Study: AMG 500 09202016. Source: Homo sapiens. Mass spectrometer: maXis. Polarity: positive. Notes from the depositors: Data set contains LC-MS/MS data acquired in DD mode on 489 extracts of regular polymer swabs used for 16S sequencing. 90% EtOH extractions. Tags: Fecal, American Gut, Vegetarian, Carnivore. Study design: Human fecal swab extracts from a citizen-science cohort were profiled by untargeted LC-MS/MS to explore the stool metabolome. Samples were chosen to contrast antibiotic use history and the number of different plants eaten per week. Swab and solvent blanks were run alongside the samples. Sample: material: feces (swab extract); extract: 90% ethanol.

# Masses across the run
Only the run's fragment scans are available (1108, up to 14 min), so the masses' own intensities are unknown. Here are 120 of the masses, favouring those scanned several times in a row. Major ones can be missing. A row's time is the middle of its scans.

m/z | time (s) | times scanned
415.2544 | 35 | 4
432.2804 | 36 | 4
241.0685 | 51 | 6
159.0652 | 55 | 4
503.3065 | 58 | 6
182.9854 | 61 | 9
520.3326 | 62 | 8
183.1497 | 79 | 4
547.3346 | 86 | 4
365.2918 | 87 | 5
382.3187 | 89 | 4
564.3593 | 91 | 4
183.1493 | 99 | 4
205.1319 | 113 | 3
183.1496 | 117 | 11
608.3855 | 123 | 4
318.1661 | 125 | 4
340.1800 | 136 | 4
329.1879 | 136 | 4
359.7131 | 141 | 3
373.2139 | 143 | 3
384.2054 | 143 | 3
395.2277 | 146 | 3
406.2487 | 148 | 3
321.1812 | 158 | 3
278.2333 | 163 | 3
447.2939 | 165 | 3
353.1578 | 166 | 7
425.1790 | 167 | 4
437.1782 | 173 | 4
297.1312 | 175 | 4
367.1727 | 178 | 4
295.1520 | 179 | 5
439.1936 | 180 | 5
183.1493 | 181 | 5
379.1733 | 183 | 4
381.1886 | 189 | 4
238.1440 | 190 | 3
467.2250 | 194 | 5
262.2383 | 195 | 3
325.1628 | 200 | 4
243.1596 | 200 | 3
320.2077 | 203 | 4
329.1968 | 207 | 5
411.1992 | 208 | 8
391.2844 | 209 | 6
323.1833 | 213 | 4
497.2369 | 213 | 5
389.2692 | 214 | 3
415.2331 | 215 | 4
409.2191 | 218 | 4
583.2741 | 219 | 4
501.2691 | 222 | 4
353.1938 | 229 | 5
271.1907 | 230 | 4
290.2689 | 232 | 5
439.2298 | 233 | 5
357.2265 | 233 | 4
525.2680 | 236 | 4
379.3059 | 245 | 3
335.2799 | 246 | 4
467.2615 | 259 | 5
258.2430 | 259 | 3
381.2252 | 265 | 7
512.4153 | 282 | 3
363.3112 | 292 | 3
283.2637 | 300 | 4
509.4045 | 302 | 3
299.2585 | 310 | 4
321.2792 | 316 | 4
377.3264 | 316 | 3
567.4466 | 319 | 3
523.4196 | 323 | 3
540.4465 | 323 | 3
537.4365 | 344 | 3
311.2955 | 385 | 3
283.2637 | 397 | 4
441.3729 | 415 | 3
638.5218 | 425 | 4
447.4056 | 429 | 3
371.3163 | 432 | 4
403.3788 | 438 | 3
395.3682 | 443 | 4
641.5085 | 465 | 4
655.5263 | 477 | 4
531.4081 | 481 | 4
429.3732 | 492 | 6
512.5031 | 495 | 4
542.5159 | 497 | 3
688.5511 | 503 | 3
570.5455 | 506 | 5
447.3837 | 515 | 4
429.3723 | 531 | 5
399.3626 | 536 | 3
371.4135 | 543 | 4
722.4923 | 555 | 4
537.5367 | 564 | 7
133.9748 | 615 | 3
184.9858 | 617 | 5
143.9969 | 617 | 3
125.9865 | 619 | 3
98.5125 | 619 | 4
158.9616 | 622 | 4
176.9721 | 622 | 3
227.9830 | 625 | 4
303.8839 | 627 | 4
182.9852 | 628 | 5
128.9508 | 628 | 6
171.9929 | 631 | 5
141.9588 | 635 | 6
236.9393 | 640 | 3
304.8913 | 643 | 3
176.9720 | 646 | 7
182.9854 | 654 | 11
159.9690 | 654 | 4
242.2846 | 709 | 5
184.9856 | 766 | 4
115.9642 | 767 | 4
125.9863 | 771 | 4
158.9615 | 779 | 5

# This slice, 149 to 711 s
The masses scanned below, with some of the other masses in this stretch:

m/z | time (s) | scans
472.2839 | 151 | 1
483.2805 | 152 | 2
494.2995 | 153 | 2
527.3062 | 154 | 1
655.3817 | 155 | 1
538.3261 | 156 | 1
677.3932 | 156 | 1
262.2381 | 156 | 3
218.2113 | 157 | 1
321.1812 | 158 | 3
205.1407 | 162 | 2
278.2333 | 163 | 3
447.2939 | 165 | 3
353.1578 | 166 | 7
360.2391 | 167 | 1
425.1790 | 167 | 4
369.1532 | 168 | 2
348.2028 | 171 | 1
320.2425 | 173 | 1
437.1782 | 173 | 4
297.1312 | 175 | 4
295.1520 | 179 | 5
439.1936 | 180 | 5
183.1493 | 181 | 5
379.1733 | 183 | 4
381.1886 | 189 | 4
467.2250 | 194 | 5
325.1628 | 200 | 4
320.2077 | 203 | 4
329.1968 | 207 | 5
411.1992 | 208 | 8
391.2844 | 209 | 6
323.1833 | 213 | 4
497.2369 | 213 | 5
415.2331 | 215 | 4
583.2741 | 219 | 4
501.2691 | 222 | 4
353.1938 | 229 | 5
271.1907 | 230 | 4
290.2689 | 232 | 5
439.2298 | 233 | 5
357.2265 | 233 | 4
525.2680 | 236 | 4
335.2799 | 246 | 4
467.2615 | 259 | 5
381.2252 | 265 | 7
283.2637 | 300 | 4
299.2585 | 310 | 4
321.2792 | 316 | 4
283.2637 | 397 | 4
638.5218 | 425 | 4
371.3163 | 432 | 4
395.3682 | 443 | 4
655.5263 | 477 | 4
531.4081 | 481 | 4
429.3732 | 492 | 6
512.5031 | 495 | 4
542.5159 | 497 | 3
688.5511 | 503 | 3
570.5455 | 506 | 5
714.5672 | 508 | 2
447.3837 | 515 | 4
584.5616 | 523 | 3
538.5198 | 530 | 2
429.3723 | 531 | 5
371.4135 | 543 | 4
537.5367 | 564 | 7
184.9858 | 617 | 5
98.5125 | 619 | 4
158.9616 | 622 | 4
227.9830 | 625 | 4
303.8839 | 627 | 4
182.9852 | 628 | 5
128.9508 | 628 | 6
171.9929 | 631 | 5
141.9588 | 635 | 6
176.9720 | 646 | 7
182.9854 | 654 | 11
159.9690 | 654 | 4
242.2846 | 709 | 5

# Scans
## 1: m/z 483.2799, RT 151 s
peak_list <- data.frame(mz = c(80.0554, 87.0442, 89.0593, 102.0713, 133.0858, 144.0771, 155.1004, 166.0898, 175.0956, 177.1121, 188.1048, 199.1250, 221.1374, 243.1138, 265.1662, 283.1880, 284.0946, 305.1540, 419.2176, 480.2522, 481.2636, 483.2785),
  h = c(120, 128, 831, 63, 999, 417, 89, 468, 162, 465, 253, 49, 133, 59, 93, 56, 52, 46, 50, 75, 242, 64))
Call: Fragments with one fitting formula: 89.0593 C4H9O2+, 87.0442 C4H7O2+.

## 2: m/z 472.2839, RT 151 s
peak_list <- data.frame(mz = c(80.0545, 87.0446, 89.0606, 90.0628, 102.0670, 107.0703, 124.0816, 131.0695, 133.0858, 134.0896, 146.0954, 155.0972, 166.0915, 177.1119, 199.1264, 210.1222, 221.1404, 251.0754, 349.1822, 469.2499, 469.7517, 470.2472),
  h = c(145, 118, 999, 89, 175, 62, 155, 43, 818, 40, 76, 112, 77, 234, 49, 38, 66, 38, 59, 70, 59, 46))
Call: Fragments with one fitting formula: 107.0703 C4H11O3+, 89.0606 C4H9O2+, 87.0446 C4H7O2+.

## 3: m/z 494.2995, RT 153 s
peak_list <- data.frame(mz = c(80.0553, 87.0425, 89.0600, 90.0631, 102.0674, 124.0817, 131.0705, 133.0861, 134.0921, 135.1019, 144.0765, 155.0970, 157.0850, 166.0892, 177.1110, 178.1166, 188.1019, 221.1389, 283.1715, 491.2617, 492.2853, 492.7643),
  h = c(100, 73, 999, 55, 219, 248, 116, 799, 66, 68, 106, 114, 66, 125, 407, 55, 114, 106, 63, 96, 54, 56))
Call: Fragments with one fitting formula: 135.1019 C6H15O3+, 133.0861 C6H13O3+, 131.0705 C6H11O3+, 89.0600 C4H9O2+.

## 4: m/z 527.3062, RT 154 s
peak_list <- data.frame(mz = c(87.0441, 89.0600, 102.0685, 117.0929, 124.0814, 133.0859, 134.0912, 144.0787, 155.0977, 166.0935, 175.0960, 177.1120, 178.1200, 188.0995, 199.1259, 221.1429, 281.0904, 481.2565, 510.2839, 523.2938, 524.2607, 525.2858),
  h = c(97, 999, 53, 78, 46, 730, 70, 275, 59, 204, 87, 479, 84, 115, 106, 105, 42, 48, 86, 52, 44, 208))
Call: Ion formula probably C24H47O12+. A better scan would help confirm this. Estimated probability 0.82.
Candidates for C24H46O12 [M+H]+, with the chance of each:
C#COCCOCCOCCOCCOCCOCCOCCOCCOCCOCCOCCO, p=7%
C=C(C)C(=O)OCCOCCOCCOCCOCCOCCOCCOCCOCCOCCO, p=3%
not listed, p=90%
Peaks:
87.0441: C4H7O2+
89.0600: C4H9O2+
133.0859: C6H13O3+
175.0960: C8H15O4+
177.1120: C8H17O4+

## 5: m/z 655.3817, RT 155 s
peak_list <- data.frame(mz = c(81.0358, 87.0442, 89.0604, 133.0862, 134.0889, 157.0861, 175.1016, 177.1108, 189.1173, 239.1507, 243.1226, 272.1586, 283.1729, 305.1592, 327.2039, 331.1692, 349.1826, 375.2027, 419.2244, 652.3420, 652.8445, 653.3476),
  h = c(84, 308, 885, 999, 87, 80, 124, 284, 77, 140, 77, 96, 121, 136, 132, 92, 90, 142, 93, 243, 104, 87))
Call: Fragments with one fitting formula: 157.0861 C8H13O3+, 133.0862 C6H13O3+, 89.0604 C4H9O2+, 87.0442 C4H7O2+.

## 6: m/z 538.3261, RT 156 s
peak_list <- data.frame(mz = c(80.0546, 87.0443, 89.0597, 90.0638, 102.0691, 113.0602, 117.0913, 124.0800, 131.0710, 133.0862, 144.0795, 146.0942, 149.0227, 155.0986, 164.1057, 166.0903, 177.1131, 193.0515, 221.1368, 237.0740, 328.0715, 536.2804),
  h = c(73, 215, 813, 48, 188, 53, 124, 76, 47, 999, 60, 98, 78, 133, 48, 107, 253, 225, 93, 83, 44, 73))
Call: Fragments with one fitting formula: 133.0862 C6H13O3+, 117.0913 C6H13O2+, 113.0602 C6H9O2+, 89.0597 C4H9O2+, 87.0443 C4H7O2+.

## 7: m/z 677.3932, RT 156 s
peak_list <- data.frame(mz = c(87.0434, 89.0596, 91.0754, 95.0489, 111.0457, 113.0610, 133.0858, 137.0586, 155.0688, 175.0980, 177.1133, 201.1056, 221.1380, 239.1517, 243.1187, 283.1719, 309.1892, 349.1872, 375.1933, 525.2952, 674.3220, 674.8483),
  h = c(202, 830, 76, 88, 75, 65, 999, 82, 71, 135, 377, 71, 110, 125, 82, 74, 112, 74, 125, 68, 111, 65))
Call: Ion formula probably C32H53N8O8+. The call may need more than this one scan. Estimated probability 0.56.
Peaks:
87.0434: C4H7O2+
91.0754: C4H11O2+
95.0489: C6H7O+
175.0980: C9H11N4+
239.1517: C13H21NO3+•
283.1719: C8H23N6O5+

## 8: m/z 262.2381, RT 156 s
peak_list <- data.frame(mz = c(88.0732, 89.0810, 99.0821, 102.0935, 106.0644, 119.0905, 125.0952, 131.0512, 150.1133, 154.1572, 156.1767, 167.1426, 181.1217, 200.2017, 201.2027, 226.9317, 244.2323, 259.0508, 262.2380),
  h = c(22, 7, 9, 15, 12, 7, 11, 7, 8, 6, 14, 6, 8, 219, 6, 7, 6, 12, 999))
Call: Ion C14H32NO3+, likely [M+H]+ of C14H31NO3; structure open. A better scan would help confirm this. Estimated probability 0.76.
Peaks:
125.0952: C8H13O+
200.2017: C12H26NO+ loss of C2H6O2
262.2380: C14H32NO3+ (precursor)

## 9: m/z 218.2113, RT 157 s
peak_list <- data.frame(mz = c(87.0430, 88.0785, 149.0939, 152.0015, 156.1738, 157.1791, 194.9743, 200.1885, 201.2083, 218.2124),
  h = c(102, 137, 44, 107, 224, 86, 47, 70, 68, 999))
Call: Ion formula probably C12H28NO2+.

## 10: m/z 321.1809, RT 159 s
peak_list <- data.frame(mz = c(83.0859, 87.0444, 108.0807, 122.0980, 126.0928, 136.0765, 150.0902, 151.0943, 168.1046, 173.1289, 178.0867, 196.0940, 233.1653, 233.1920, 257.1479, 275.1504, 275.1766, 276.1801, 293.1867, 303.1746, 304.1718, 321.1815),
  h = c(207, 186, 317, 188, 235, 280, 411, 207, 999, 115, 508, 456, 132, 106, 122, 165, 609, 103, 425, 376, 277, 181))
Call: Ion C17H25N2O4+, likely [M+H]+ of C17H24N2O4; structure open. Estimated probability 0.87.
Peaks:
83.0859: C6H11+
87.0444: C4H7O2+
108.0807: C7H10N+
136.0765: C8H10NO+ loss of C9H15NO3
150.0902: C9H12NO+ loss of C8H13NO3
173.1289: C8H17N2O2+ loss of C9H8O2
178.0867: C10H12NO2+ loss of C7H13NO2
233.1653: C14H21N2O+ loss of C3H4O3
257.1479: C12H21N2O4+ loss of C5H4
275.1504: C16H21NO3+•
275.1766: C16H23N2O2+ loss of CH2O2
293.1867: C16H25N2O3+ loss of CO
321.1815: C17H25N2O4+ (precursor)

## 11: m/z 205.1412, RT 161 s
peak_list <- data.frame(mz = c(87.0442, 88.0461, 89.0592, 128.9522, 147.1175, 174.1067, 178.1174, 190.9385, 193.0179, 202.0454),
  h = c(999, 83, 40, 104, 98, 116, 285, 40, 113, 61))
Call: Not annotated.

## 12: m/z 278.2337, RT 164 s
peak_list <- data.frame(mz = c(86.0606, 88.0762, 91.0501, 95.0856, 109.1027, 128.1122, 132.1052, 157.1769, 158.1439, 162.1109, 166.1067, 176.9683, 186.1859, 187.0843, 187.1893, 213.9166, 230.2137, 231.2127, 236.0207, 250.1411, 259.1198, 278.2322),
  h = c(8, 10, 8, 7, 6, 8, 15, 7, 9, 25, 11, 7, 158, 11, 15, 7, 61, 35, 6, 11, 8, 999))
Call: Ion C14H32NO4+, likely [M+H]+ of C14H31NO4; structure open. A better scan would help confirm this. Estimated probability 0.78.
Candidates for C14H31NO4 [M+H]+, with the chance of each:
CCCCCCCC[N+]([O-])(CCO)CCOCCO (in silico), p=15%
3-[2,3-dihydroxypropyl(octyl)amino]propane-1,2-diol, CCCCCCCCN(CC(O)CO)CC(O)CO, p=3%
not listed, p=82%
Peaks:
86.0606: C4H8NO+
88.0762: C4H10NO+ loss of C10H22O3
95.0856: C7H11+
166.1067: C6H16NO4+ loss of C8H16
186.1859: C11H24NO+ loss of C3H8O3
278.2322: C14H32NO4+ (precursor)

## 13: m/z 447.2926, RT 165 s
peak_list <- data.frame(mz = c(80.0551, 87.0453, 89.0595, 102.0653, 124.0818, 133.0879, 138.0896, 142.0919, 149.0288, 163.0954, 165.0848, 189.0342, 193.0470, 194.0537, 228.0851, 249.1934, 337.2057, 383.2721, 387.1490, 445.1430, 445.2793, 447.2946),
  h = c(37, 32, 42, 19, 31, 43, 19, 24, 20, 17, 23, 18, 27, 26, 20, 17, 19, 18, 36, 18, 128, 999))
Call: Ion formula probably C21H44NaO8+. This ion alone may not settle the call.

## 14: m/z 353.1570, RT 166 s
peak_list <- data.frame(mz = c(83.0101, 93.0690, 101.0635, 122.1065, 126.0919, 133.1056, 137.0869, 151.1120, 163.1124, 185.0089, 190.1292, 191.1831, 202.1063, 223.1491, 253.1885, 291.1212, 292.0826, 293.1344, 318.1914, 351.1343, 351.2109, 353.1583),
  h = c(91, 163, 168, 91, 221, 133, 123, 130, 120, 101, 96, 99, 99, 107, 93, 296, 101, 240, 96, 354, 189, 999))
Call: Ion formula probably C16H26NaO7+.

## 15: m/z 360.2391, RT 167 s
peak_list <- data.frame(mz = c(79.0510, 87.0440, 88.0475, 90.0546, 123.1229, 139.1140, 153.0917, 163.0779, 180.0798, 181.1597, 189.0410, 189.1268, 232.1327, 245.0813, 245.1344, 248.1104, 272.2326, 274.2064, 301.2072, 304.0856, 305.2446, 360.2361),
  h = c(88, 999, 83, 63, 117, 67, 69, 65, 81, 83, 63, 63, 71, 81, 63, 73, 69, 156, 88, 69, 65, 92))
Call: Fragments with one fitting formula: 153.0917 C9H13O2+, 90.0546 C3H8NO2+, 87.0440 C4H7O2+.

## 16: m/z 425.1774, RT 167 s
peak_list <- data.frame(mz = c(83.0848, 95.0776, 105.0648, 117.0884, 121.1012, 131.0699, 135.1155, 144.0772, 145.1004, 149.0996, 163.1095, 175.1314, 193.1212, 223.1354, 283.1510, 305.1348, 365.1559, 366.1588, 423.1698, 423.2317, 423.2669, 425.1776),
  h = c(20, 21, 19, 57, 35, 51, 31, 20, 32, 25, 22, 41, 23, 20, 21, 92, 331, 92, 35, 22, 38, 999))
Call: Ion formula probably C19H30NaO9+. Estimated probability 0.58.
Peaks:
83.0848: C6H11+
121.1012: C9H13+
131.0699: C6H11O3+
145.1004: C11H13+
163.1095: C9H16NaO+
175.1314: C9H19O3+
193.1212: C12H17O2+
283.1510: C13H24NaO5+ loss of C6H6O4
305.1348: C15H22NaO5+ loss of C4H8O4
365.1559: C17H26NaO7+ loss of C2H4O2
425.1776: C19H30NaO9+ (precursor)

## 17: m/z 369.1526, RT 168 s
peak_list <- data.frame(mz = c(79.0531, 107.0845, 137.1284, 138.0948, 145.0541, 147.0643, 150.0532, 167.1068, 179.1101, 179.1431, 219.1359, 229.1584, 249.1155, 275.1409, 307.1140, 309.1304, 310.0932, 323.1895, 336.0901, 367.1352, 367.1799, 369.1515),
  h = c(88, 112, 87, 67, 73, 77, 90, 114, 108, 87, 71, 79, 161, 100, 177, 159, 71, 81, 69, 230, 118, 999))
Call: Ion formula probably C16H26NaO8+. A better scan would help confirm this.

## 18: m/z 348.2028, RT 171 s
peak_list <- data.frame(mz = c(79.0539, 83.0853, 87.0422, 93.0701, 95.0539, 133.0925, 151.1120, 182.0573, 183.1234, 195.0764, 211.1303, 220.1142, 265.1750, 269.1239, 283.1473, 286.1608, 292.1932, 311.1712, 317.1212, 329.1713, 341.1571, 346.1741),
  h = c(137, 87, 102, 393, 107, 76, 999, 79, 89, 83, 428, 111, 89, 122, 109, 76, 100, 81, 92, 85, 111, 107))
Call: Ion formula probably C16H30NO7+. A better scan would help confirm this. Estimated probability 0.89.
Peaks:
79.0539: C6H7+
83.0853: C6H11+
93.0701: C7H9+
151.1120: C10H15O+ loss of C6H15NO6
269.1239: C13H19NO5+•

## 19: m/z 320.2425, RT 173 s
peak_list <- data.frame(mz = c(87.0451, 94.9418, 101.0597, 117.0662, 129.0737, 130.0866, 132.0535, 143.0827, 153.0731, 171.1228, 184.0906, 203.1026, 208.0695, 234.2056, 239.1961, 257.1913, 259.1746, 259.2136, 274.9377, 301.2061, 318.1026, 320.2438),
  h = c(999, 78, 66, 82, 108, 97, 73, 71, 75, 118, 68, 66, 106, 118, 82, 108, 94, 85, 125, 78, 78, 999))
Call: Fragments with one fitting formula: 130.0866 C6H12NO2+.

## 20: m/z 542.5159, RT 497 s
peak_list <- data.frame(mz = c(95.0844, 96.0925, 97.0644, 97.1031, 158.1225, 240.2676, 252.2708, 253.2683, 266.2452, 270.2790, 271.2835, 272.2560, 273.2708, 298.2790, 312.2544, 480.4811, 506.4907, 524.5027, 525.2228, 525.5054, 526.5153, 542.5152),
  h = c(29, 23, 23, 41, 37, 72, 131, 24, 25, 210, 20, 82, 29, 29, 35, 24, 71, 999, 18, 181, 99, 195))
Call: Ion C33H68NO4+, likely [M+H]+ of C33H67NO4; structure open. Estimated probability 0.97. Likely class: Sphingolipids.
Peaks:
240.2676: C16H34N+
270.2790: C17H36NO+
506.4907: C33H64NO2+ loss of 2 H2O
524.5027: C33H66NO3+ loss of H2O
542.5152: C33H68NO4+ (precursor)

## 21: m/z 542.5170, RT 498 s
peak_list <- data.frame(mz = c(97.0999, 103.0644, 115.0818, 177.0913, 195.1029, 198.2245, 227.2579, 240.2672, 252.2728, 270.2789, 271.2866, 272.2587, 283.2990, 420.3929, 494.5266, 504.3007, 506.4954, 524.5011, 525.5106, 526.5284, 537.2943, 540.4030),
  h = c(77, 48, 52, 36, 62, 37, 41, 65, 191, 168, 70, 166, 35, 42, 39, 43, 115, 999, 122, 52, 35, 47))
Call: Ion C33H68NO4+, likely [M+H]+ of C33H67NO4; structure open. Estimated probability 0.93. Likely class: Sphingolipids.
Peaks:
240.2672: C16H34N+
270.2789: C17H36NO+
272.2587: C16H34NO2+
506.4954: C33H64NO2+ loss of 2 H2O
524.5011: C33H66NO3+ loss of H2O

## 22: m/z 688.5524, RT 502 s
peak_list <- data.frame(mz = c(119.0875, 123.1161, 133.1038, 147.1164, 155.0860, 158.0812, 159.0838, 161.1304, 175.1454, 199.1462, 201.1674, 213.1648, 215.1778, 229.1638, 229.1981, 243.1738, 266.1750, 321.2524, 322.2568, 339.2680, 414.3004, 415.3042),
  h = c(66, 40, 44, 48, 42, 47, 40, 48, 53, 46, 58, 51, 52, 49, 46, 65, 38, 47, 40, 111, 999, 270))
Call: Ion C42H74NO6+, likely [M+H]+ of C42H73NO6; structure open. Estimated probability 0.91.
Candidates for C42H73NO6 [M+H]+, with the chance of each:
CCCCCCCCCCCCCCCC(=O)OC1CCC2(C)C(CCC3C2CC(O)C2(C)C(C(C)CCC(=O)NCC(=O)O)CCC32)C1, p=45%
not listed, p=55%
Peaks:
123.1161: C9H15+
147.1164: C11H15+
155.0860: C12H11+
158.0812: C7H12NO3+
213.1648: C16H21+
215.1778: C16H23+
243.1738: C17H23O+
339.2680: C24H35O+
414.3004: C26H40NO3+

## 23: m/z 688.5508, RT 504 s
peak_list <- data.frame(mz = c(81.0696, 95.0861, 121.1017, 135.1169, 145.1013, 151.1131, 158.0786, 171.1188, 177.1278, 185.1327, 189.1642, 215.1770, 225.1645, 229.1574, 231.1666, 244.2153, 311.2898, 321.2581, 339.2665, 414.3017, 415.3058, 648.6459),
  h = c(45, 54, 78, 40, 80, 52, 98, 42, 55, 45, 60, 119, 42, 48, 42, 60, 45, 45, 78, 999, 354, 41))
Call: Ion formula probably C42H74NO6+. Estimated probability 0.87.
Peaks:
81.0696: C6H9+
95.0861: C7H11+
121.1017: C9H13+
135.1169: C10H15+
145.1013: C11H13+
177.1278: C12H17O+
185.1327: C14H17+
189.1642: C14H21+
225.1645: C17H21+
229.1574: C16H21O+
321.2581: C24H33+
339.2665: C24H35O+
414.3017: C26H40NO3+

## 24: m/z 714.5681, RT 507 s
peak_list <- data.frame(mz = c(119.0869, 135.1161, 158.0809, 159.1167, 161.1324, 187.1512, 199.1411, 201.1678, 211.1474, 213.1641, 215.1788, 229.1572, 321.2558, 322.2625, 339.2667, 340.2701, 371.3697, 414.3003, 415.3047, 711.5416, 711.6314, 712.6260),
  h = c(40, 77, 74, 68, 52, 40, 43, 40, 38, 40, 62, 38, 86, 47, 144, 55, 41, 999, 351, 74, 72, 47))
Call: Ion C44H76NO6+, likely [M+H]+ of C44H75NO6; structure open. Estimated probability 0.90. Likely class: Steroids and steroid derivatives.
Candidates for C44H75NO6 [M+H]+, with the chance of each:
CCCCCCCCC=CCCCCCCCC(=O)OC1CCC2(C)C(CCC3C2CC(O)C2(C)C(C(C)CCC(=O)NCC(=O)O)CCC32)C1 (in silico), p=14%
not listed, p=86%
Peaks:
135.1161: C10H15+
158.0809: C7H12NO3+
159.1167: C12H15+
161.1324: C12H17+
215.1788: C16H23+
321.2558: C24H33+
339.2667: C24H35O+
414.3003: C26H40NO3+

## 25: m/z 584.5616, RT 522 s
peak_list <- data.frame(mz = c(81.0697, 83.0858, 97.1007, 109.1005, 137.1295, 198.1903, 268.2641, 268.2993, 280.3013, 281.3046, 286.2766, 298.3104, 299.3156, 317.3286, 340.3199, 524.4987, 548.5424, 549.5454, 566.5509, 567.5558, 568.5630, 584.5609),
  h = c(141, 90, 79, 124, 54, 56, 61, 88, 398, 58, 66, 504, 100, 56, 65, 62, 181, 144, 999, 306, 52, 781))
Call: Ion C36H74NO4+, likely [M+H]+ of C36H73NO4; structure open. Estimated probability 0.97. Likely class: Sphingolipids.
Peaks:
81.0697: C6H9+
83.0858: C6H11+
97.1007: C7H13+
109.1005: C8H13+
268.2641: C17H34NO+
268.2993: C18H38N+
280.3013: C19H38N+
298.3104: C19H40NO+
340.3199: C21H42NO2+
548.5424: C36H70NO2+ loss of 2 H2O
566.5509: C36H72NO3+ loss of H2O
584.5609: C36H74NO4+ (precursor)

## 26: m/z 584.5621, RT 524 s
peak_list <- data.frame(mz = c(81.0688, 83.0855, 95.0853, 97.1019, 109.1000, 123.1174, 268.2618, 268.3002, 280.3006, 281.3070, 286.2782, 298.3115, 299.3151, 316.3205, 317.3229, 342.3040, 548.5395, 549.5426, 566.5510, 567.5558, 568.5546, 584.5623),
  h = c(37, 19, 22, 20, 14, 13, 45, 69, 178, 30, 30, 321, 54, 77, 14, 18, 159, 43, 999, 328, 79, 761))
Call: Ion C36H74NO4+, likely [M+H]+ of C36H73NO4; structure open. Estimated probability 0.99. Likely class: Sphingolipids.
Peaks:
268.2618: C17H34NO+
268.3002: C18H38N+
280.3006: C19H38N+
298.3115: C19H40NO+
316.3205: C19H42NO2+
548.5395: C36H70NO2+ loss of 2 H2O
566.5510: C36H72NO3+ loss of H2O
584.5623: C36H74NO4+ (precursor)

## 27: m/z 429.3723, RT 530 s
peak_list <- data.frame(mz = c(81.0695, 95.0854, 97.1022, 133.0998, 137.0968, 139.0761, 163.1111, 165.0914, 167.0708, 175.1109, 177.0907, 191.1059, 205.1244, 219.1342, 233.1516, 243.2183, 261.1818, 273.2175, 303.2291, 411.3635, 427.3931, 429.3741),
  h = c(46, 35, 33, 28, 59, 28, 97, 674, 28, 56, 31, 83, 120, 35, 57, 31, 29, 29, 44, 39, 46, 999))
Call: Ion formula C29H49O2+; adduct and structure open. Estimated probability 0.98. Likely class: Prenol lipids.
Candidates for C29H48O2 [M+H]+, with the chance of each:
Cc1c(C)c2c(c(C)c1O)CCC(C)(C=CCC(C)CCCC(C)CCCC(C)C)O2, p=26%
not listed, p=74%
Peaks:
81.0695: C6H9+
95.0854: C7H11+
137.0968: C9H13O+
139.0761: C8H11O2+
163.1111: C11H15O+
165.0914: C10H13O2+
175.1109: C12H15O+
177.0907: C11H13O2+
191.1059: C12H15O2+
411.3635: C29H47O+ loss of H2O
429.3741: C29H49O2+ (precursor)

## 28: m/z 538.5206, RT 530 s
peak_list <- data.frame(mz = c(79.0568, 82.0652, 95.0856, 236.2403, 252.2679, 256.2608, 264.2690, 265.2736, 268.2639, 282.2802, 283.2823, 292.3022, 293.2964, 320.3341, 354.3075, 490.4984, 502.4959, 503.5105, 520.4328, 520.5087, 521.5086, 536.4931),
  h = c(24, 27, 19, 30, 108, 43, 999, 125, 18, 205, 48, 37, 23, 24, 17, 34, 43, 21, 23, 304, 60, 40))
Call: [M+H]+ of Cer 18:1;O2/16:0, C34H67NO3 (rule-based lipid annotation).
Peaks:
252.2679: C17H34N+
264.2690: C18H34N+
282.2802: C18H36NO+
502.4959: C34H64NO+ loss of 2 H2O
520.5087: C34H66NO2+ loss of H2O

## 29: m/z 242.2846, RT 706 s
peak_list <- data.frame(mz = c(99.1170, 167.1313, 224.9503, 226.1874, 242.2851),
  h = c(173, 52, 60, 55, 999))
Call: Ion formula C16H36N+; adduct and structure open. Estimated probability 1.00.
Peaks:
99.1170: C7H15+ loss of C9H21N
242.2851: C16H36N+ (precursor)

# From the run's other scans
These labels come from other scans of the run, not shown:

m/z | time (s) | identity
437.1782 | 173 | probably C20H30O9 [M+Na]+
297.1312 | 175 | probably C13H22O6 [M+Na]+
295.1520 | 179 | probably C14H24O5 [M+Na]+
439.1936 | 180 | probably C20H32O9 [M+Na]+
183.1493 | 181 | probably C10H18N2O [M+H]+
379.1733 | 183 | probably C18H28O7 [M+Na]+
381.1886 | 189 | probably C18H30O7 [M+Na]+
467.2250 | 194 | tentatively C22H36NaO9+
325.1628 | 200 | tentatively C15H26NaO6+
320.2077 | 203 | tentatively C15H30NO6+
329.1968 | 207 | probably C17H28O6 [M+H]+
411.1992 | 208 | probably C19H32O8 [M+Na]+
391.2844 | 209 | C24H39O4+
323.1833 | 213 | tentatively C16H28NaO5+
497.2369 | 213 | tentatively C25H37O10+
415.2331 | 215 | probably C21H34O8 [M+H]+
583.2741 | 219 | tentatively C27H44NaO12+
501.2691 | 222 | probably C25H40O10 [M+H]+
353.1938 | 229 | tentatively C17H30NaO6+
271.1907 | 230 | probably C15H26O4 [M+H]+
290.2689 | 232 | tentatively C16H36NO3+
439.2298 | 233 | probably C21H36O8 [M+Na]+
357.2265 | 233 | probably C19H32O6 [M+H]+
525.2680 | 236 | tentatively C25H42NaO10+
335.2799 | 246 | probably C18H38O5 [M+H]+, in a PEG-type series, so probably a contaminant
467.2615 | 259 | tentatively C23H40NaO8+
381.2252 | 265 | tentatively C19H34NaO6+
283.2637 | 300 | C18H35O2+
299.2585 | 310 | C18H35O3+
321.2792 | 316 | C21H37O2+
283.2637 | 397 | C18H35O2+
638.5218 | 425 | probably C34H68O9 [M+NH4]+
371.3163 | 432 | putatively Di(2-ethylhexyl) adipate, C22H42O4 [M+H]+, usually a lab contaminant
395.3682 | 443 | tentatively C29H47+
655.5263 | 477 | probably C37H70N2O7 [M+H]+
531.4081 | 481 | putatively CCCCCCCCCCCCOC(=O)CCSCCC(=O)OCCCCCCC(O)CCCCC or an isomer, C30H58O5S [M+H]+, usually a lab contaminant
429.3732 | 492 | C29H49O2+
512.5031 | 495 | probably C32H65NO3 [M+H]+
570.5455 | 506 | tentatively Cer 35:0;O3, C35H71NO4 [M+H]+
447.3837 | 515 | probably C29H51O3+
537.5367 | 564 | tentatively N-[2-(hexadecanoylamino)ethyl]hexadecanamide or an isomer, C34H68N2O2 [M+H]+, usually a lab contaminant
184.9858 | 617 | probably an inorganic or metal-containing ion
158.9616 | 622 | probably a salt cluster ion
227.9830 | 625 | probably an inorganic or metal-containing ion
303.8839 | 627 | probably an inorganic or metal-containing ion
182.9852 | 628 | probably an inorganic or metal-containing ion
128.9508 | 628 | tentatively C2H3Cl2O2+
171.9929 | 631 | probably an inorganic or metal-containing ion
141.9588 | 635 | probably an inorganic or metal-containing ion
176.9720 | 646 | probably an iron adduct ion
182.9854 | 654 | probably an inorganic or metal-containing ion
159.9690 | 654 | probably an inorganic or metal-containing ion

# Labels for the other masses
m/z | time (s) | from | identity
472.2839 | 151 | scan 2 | unassigned
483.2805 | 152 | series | likely an ethoxylated polymer, one of a series 44.026 Da apart in neutral mass
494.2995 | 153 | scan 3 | unassigned
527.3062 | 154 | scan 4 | tentatively C24H47O12+, in a PEG-type series, so probably a contaminant
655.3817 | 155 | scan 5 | unassigned
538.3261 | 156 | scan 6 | unassigned
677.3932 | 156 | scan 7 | tentatively C32H53N8O8+
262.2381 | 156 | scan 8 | probably C14H31NO3 [M+H]+
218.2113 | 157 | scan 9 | tentatively C12H28NO2+
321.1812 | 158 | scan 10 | probably C17H24N2O4 [M+H]+
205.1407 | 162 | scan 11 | unassigned
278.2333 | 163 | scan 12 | probably C14H31NO4 [M+H]+
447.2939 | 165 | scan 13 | tentatively C21H44NaO8+
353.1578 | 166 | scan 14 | tentatively C16H26NaO7+
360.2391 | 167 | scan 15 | unassigned
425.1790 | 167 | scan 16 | tentatively C19H30NaO9+
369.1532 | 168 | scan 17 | tentatively C16H26NaO8+
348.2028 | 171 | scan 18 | tentatively C16H30NO7+
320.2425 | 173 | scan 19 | unassigned
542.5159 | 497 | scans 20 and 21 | probably C33H67NO4 [M+H]+
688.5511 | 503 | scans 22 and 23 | probably C42H73NO6 [M+H]+
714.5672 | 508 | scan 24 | probably C44H75NO6 [M+H]+
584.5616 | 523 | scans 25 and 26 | probably C36H73NO4 [M+H]+
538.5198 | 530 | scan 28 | Cer 18:1;O2/16:0, C34H67NO3 [M+H]+
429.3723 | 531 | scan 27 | C29H49O2+
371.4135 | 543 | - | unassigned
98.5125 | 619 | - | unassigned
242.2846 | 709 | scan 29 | C16H36N+